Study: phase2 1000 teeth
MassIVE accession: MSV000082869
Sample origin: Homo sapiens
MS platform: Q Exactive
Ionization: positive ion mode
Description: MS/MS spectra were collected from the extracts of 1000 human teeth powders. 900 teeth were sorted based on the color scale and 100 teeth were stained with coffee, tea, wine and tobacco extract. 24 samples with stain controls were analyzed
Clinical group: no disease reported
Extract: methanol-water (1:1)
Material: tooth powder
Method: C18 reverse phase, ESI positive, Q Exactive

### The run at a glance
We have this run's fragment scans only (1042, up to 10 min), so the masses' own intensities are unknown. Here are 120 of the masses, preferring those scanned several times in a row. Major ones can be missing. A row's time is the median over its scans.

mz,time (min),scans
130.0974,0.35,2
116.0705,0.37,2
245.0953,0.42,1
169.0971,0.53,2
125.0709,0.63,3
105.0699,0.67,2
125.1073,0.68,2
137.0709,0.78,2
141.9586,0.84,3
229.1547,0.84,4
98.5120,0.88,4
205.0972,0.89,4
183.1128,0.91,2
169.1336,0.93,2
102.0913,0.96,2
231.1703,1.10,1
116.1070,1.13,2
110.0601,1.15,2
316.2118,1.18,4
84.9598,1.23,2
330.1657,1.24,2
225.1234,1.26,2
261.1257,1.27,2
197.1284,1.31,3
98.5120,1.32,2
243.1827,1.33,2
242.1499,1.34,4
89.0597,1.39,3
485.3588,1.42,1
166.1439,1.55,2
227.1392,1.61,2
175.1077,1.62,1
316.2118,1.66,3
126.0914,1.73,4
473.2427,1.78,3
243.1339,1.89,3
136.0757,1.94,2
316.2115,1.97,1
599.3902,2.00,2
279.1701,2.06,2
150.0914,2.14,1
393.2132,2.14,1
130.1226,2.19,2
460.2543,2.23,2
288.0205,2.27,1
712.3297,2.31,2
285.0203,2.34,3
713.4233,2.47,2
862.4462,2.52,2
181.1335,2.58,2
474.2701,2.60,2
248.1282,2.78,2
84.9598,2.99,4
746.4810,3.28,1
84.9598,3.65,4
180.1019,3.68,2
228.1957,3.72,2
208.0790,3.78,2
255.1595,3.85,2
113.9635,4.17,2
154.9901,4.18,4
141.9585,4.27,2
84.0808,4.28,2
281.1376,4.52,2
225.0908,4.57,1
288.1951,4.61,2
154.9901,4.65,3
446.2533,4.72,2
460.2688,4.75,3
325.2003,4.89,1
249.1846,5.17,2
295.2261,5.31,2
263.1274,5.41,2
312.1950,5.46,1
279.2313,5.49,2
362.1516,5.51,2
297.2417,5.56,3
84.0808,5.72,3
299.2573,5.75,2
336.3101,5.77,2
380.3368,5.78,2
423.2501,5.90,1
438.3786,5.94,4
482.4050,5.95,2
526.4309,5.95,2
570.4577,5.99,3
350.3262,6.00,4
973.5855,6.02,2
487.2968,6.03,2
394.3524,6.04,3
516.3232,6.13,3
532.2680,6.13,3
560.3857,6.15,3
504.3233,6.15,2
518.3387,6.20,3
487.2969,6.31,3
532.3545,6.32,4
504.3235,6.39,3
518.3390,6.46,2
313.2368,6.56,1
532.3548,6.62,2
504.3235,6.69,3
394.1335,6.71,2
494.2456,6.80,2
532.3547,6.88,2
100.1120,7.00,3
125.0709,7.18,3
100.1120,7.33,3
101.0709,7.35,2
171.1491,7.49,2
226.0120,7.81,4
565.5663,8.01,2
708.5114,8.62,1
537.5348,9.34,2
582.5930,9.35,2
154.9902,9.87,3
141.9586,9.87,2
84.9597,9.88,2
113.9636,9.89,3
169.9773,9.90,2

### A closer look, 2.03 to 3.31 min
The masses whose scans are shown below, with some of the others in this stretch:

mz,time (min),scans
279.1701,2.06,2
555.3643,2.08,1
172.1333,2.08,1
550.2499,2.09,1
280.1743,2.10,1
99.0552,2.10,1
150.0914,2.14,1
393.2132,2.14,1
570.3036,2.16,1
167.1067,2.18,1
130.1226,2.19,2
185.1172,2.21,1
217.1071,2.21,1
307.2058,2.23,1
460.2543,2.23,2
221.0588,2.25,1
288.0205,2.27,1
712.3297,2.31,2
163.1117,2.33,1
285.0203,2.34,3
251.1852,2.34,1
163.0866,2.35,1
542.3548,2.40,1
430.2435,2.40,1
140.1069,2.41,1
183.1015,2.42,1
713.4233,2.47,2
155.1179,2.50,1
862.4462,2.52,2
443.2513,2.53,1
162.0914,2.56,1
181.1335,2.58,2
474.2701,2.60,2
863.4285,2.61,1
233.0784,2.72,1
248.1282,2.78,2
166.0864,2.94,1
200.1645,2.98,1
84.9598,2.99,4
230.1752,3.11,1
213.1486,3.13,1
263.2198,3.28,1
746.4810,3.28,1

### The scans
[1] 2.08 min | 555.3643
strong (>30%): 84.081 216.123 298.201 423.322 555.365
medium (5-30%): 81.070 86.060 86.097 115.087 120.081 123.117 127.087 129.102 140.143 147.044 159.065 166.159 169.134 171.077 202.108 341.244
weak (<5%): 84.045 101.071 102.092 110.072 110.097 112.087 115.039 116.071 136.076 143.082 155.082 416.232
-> Ion formula probably C29H51N2O8+. Confidence 0.55.
Peak formulas, by exact mass: 81.070 C6H9+; 84.045 C4H6NO+; 84.081 C5H10N+; 86.060 C4H8NO+; 86.097 C5H12N+; 101.071 C4H9N2O+; 102.092 C5H12NO+; 110.097 C7H12N+; 115.039 C5H7O3+; 115.087 C5H11N2O+; 116.071 C5H10NO2+; 120.081 C8H10N+; 123.117 C9H15+; 127.087 C6H11N2O+; 129.102 C6H13N2O+; 136.076 C8H10NO+; 140.143 C9H18N+; 143.082 C6H11N2O2+; 147.044 C9H7O2+; 155.082 C7H11N2O2+; 159.065 C7H11O4+; 166.159 C11H20N+; 169.134 C9H17N2O+; 171.077 C7H11N2O3+; 202.108 C9H16NO4+; 216.123 C10H18NO4+; 298.201 C16H28NO4+; 341.244 C18H33N2O4+; 423.322 C24H43N2O4+; 555.365 C29H51N2O8+ precursor

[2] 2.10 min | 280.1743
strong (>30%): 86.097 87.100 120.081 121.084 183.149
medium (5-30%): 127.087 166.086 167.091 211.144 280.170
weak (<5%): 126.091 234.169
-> By mass alone: 120.081 C8H10N+, 86.097 C5H12N+. Commonly read as 120.081 (phenylalanine immonium), 86.097 (leucine or isoleucine immonium), though other structures fit. No confident formula. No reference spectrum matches.

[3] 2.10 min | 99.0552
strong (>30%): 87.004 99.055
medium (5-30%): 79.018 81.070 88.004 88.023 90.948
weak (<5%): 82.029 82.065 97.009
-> Ion formula C4H7N2O+; adduct and structure open. This scan alone may not settle the call.

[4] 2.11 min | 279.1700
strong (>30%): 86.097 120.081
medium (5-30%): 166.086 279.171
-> Tentatively H-Leu-Phe-OH, CC(C)CC(N)C(=O)NC(Cc1ccccc1)C(=O)O or a related isomer (C15H22N2O3, [M+H]+). Confidence 0.53. Likely class: Carboxylic acids and derivatives.
Peak formulas, by exact mass: 86.097 C5H12N+; 120.081 C8H10N+; 166.086 C9H12NO2+; 279.171 C15H23N2O3+ precursor

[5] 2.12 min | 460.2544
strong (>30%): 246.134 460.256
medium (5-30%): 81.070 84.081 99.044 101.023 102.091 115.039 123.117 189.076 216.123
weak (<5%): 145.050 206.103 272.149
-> Ion C22H38NO9+, likely [M+H]+ of C22H37NO9; structure open. Confidence 0.87.
Peak formulas, by exact mass: 81.070 C6H9+; 84.081 C5H10N+; 99.044 C5H7O2+; 101.023 C4H5O3+; 102.091 C5H12NO+; 115.039 C5H7O3+; 123.117 C9H15+; 145.050 C6H9O4+; 189.076 C8H13O5+; 216.123 C10H18NO4+; 246.134 C11H20NO5+; 272.149 C13H22NO5+; 460.256 C22H38NO9+ precursor
Ranked candidates for C22H37NO9 [M+H]+: COC(=O)CCC(=O)OC1CC(C)(C)N(CCOC(=O)CCC(=O)OCCO)C(C)(C)C1 (in silico) 20%; something else 80%

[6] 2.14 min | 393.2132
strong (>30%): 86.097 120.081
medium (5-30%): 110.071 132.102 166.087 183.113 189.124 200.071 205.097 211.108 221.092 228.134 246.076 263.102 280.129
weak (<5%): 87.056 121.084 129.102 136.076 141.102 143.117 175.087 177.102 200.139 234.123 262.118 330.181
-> Tentatively Leu-Asn-Phe, CC(C)CC(N)C(=O)NC(CC(N)=O)C(=O)NC(Cc1ccccc1)C(=O)O or a related isomer (C19H28N4O5, [M+H]+). Confidence 0.52. Likely class: Polypeptides.
Peak formulas, by exact mass: 86.097 C5H12N+; 110.071 C5H8N3+; 120.081 C8H10N+; 132.102 C6H14NO2+; 143.117 C7H15N2O+; 166.087 C9H12NO2+; 175.087 C10H11N2O+; 177.102 C10H13N2O+; 183.113 C9H15N2O2+; 189.124 C8H17N2O3+; 200.071 C12H10NO2+; 200.139 C9H18N3O2+; 205.097 C11H13N2O2+; 211.108 C10H15N2O3+; 221.092 C11H13N2O3+; 228.134 C10H18N3O3+; 234.123 C12H16N3O2+; 246.076 C13H12NO4+; 262.118 C13H16N3O3+; 263.102 C13H15N2O4+; 280.129 C13H18N3O4+; 330.181 C18H24N3O3+
Ranked candidates for C19H28N4O5 [M+H]+: Leu-Asn-Phe, CC(C)CC(N)C(=O)NC(CC(N)=O)C(=O)NC(Cc1ccccc1)C(=O)O 30%; Ile-Asn-Phe, CCC(C)C(N)C(=O)NC(CC(N)=O)C(=O)NC(Cc1ccccc1)C(=O)O 10%; something else 60%

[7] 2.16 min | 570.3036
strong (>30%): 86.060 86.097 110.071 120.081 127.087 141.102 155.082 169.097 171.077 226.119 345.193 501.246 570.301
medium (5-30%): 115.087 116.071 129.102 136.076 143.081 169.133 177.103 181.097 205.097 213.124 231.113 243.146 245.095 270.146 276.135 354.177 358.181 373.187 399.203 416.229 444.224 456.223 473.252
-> By mass alone: 143.081 C6H11N2O2+, 120.081 C8H10N+, 116.071 C5H10NO2+, 115.087 C5H11N2O+, 86.097 C5H12N+, 86.060 C4H8NO+. Commonly read as 120.081 (phenylalanine immonium), 86.097 (leucine or isoleucine immonium), though other structures fit. No confident formula. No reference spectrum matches.

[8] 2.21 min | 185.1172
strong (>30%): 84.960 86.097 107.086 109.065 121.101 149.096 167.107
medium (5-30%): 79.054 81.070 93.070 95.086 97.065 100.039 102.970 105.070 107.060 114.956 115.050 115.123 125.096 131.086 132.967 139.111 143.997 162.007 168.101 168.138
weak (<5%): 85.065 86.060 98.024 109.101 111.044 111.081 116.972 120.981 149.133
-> Neutral losses: H2O to 167.107, 2 H2O to 149.096, CH2O2 to 139.111, CH2O2 + H2O to 121.101. By mass alone: 125.096 C8H13O+, 121.101 C9H13+, 115.123 C6H15N2+, 115.050 C4H7N2O2+, 107.086 C8H11+, 95.086 C7H11+, 93.070 C7H9+, 81.070 C6H9+, 79.054 C6H7+. No confident formula. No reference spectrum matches.

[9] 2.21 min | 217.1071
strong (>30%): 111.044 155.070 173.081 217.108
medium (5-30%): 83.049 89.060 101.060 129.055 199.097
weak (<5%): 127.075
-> Tentatively Lactone G (AA-DEG), O=C1CCCCC(=O)OCCOCCO1 (C10H16O5, [M+H]+). Confidence 0.63.
Peak formulas, by exact mass: 83.049 C5H7O+; 89.060 C4H9O2+; 101.060 C5H9O2+; 111.044 C6H7O2+; 127.075 C7H11O2+; 129.055 C6H9O3+; 155.070 C8H11O3+; 173.081 C8H13O4+; 199.097 C10H15O4+; 217.108 C10H17O5+ precursor
Ranked candidates for C10H16O5 [M+H]+: Lactone G (AA-DEG), O=C1CCCCC(=O)OCCOCCO1 63%; something else 37%

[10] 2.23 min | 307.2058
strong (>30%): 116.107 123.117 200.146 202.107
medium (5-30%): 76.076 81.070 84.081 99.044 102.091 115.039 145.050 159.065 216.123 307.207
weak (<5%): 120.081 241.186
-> By mass alone: 123.117 C9H15+, 102.091 C5H12NO+, 99.044 C5H7O2+, 84.081 C5H10N+, 81.070 C6H9+, 76.076 C3H10NO+. No confident formula. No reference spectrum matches.

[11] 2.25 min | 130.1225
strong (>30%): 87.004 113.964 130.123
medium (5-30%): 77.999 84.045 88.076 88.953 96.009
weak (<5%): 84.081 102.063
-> Ion C7H16NO+, likely [M+H]+ of C7H15NO; structure open.

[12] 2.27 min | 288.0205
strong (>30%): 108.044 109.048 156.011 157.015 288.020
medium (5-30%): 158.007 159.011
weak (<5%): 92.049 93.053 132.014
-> Likely Cc1onc(NS(=O)(=O)c2ccc(N)cc2)c1Cl (C10H10ClN3O3S, [M+H]+). Confidence 0.73.
Peak formulas, by exact mass: 92.049 C6H6N+ from *c1ccc(N)cc1; 108.044 C6H6NO+; 156.011 C6H6NO2S+ from *S(=O)(=O)c1ccc(N)cc1; 159.011 C6H7O3S+; 288.020 C10H11ClN3O3S+ precursor
Ranked candidates for C10H10ClN3O3S [M+H]+: Cc1onc(NS(=O)(=O)c2ccc(N)cc2)c1Cl 73%; something else 27%

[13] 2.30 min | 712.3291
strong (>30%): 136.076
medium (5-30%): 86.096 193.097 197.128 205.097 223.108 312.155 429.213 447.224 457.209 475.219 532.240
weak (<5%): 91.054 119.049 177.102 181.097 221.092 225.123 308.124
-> Ion C34H46N7O10+, likely [M+H]+ of C34H45N7O10; structure open. Confidence 0.88.
Peak formulas, by exact mass: 86.096 C5H12N+; 136.076 C8H10NO+; 193.097 C10H13N2O2+; 197.128 C10H17N2O2+; 205.097 C11H13N2O2+; 221.092 C11H13N2O3+; 223.108 C11H15N2O3+; 225.123 C11H17N2O3+; 312.155 C14H22N3O5+; 475.219 C23H31N4O7+; 532.240 C25H34N5O8+
Ranked candidates for C34H45N7O10 [M+H]+: CC(C)CC(NC(=O)C1CCC(=O)N1)C(=O)NC(CO)C(=O)NC(Cc1ccc(O)cc1)C(=O)NCC(=O)NC(Cc1ccc(O)cc1)C(N)=O (in silico) 11%; CCC(C)C(NC(=O)C1CCC(=O)N1)C(=O)NC(CO)C(=O)NC(Cc1ccc(O)cc1)C(=O)NCC(=O)NC(Cc1ccc(O)cc1)C(N)=O (in silico) 3%; something else 86%

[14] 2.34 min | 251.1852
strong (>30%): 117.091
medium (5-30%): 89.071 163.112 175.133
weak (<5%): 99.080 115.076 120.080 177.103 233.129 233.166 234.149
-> Ion formula probably C12H27O5+. This scan alone may not settle the call. Confidence 0.69.
Peak formulas, by exact mass: 99.080 C6H11O+; 117.091 C6H13O2+; 163.112 C11H15O+; 175.133 C9H19O3+
Ranked candidates for C12H26O5 [M+H]+: Tetrapropylene glycol, CC(O)COC(C)COC(C)COC(C)CO 8%; CC(O)COC(C)COCC(C)OCC(C)O 3%; 3,6,9,12,15-Pentaoxaheptadecane, CCOCCOCCOCCOCCOCC 3%; something else 86%

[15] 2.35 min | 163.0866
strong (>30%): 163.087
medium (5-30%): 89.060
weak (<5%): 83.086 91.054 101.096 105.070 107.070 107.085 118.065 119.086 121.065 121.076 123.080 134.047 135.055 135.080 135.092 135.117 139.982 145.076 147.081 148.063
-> Ion formula probably C9H11N2O+.

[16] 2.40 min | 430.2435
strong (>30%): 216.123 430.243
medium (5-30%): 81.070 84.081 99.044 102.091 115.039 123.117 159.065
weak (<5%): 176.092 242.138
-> Likely COC(=O)CCC(=O)OCCN1C(C)(C)CC(OC(=O)CCC(=O)OC)CC1(C)C (C21H35NO8, [M+H]+). Confidence 0.78. Likely class: Carboxylic acids and derivatives.
Peak formulas, by exact mass: 81.070 C6H9+; 84.081 C5H10N+ tetrahydropyridinium (piperidine type); 99.044 C5H7O2+; 102.091 C5H12NO+; 115.039 C5H7O3+ from *C(=O)CCC(=O)OC; 123.117 C9H15+; 159.065 C7H11O4+ from *CCOC(=O)CCC(=O)OC; 216.123 C10H18NO4+; 242.138 C12H20NO4+; 430.243 C21H36NO8+ precursor
Ranked candidates for C21H35NO8 [M+H]+: COC(=O)CCC(=O)OCCN1C(C)(C)CC(OC(=O)CCC(=O)OC)CC1(C)C 78%; something else 22%

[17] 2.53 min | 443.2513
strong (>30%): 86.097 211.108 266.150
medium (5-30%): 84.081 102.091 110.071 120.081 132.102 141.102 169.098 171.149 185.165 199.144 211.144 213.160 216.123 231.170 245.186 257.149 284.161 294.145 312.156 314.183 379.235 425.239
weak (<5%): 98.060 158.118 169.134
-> Neutral losses: CH2O2 + H2O to 379.235. By mass alone: 120.081 C8H10N+, 86.097 C5H12N+, 84.081 C5H10N+. Commonly read as 86.097 (leucine or isoleucine immonium), though other structures fit. Ranked ion formulas (unconfirmed): C23H36N2NaO5+, score 0.25; C20H35N4O7+, score 0.11. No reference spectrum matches.

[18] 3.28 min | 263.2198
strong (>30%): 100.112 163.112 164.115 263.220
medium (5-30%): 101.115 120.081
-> Ion formula C17H28NO+; adduct and structure open. The selected precursor is its M+1 isotope peak.

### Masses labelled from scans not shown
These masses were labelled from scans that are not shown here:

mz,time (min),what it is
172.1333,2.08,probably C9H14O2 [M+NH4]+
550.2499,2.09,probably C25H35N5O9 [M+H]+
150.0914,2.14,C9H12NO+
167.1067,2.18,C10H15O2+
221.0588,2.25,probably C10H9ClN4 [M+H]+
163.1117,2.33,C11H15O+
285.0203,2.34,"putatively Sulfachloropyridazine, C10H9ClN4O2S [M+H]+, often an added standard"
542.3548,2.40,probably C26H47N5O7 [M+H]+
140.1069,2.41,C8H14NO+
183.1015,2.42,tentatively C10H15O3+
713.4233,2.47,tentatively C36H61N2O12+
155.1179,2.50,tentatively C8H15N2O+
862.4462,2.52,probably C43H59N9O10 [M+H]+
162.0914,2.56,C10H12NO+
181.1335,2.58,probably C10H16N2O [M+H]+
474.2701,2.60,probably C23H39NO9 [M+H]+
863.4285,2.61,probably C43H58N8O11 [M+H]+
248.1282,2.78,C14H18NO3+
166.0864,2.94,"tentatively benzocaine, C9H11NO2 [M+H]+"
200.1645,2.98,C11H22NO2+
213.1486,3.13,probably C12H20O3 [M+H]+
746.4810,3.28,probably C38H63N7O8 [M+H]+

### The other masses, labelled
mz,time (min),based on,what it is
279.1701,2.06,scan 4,"tentatively H-Leu-Phe-OH or an isomer, C15H22N2O3 [M+H]+"
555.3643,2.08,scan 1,tentatively C29H51N2O8+
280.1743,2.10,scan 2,unlabelled
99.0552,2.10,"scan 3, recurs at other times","probably C4H7N2O+ (perhaps background, or a peak's tail)"
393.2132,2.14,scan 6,"tentatively Leu-Asn-Phe or an isomer, C19H28N4O5 [M+H]+"
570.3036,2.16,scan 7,unlabelled
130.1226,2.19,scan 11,probably C7H15NO [M+H]+
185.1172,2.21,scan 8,unlabelled
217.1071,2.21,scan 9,"tentatively Lactone G (AA-DEG), C10H16O5 [M+H]+, usually a lab contaminant"
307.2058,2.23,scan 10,unlabelled
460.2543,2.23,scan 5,probably C22H37NO9 [M+H]+
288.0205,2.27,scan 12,"likely Cc1onc(NS(=O)(=O)c2ccc(N)cc2)c1Cl, C10H10ClN3O3S [M+H]+, often an added standard"
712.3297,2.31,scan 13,probably C34H45N7O10 [M+H]+
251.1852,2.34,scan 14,tentatively C12H27O5+
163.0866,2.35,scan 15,tentatively C9H11N2O+
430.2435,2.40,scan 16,"likely COC(=O)CCC(=O)OCCN1C(C)(C)CC(OC(=O)CCC(=O)OC)CC1(C)C, C21H35NO8 [M+H]+, usually a lab contaminant"
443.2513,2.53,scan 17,unlabelled
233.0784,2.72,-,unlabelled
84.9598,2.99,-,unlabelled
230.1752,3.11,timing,probably [M+NH4]+ of the molecule that gives 213.1486 (C12H20O3)
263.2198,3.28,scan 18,perhaps an isotope peak of C17H28NO+

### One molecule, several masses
- At 3.13 min, 2 masses probably come from one molecule, C12H20O3: 213.1486 [M+H]+ and 230.1752 [M+NH4]+.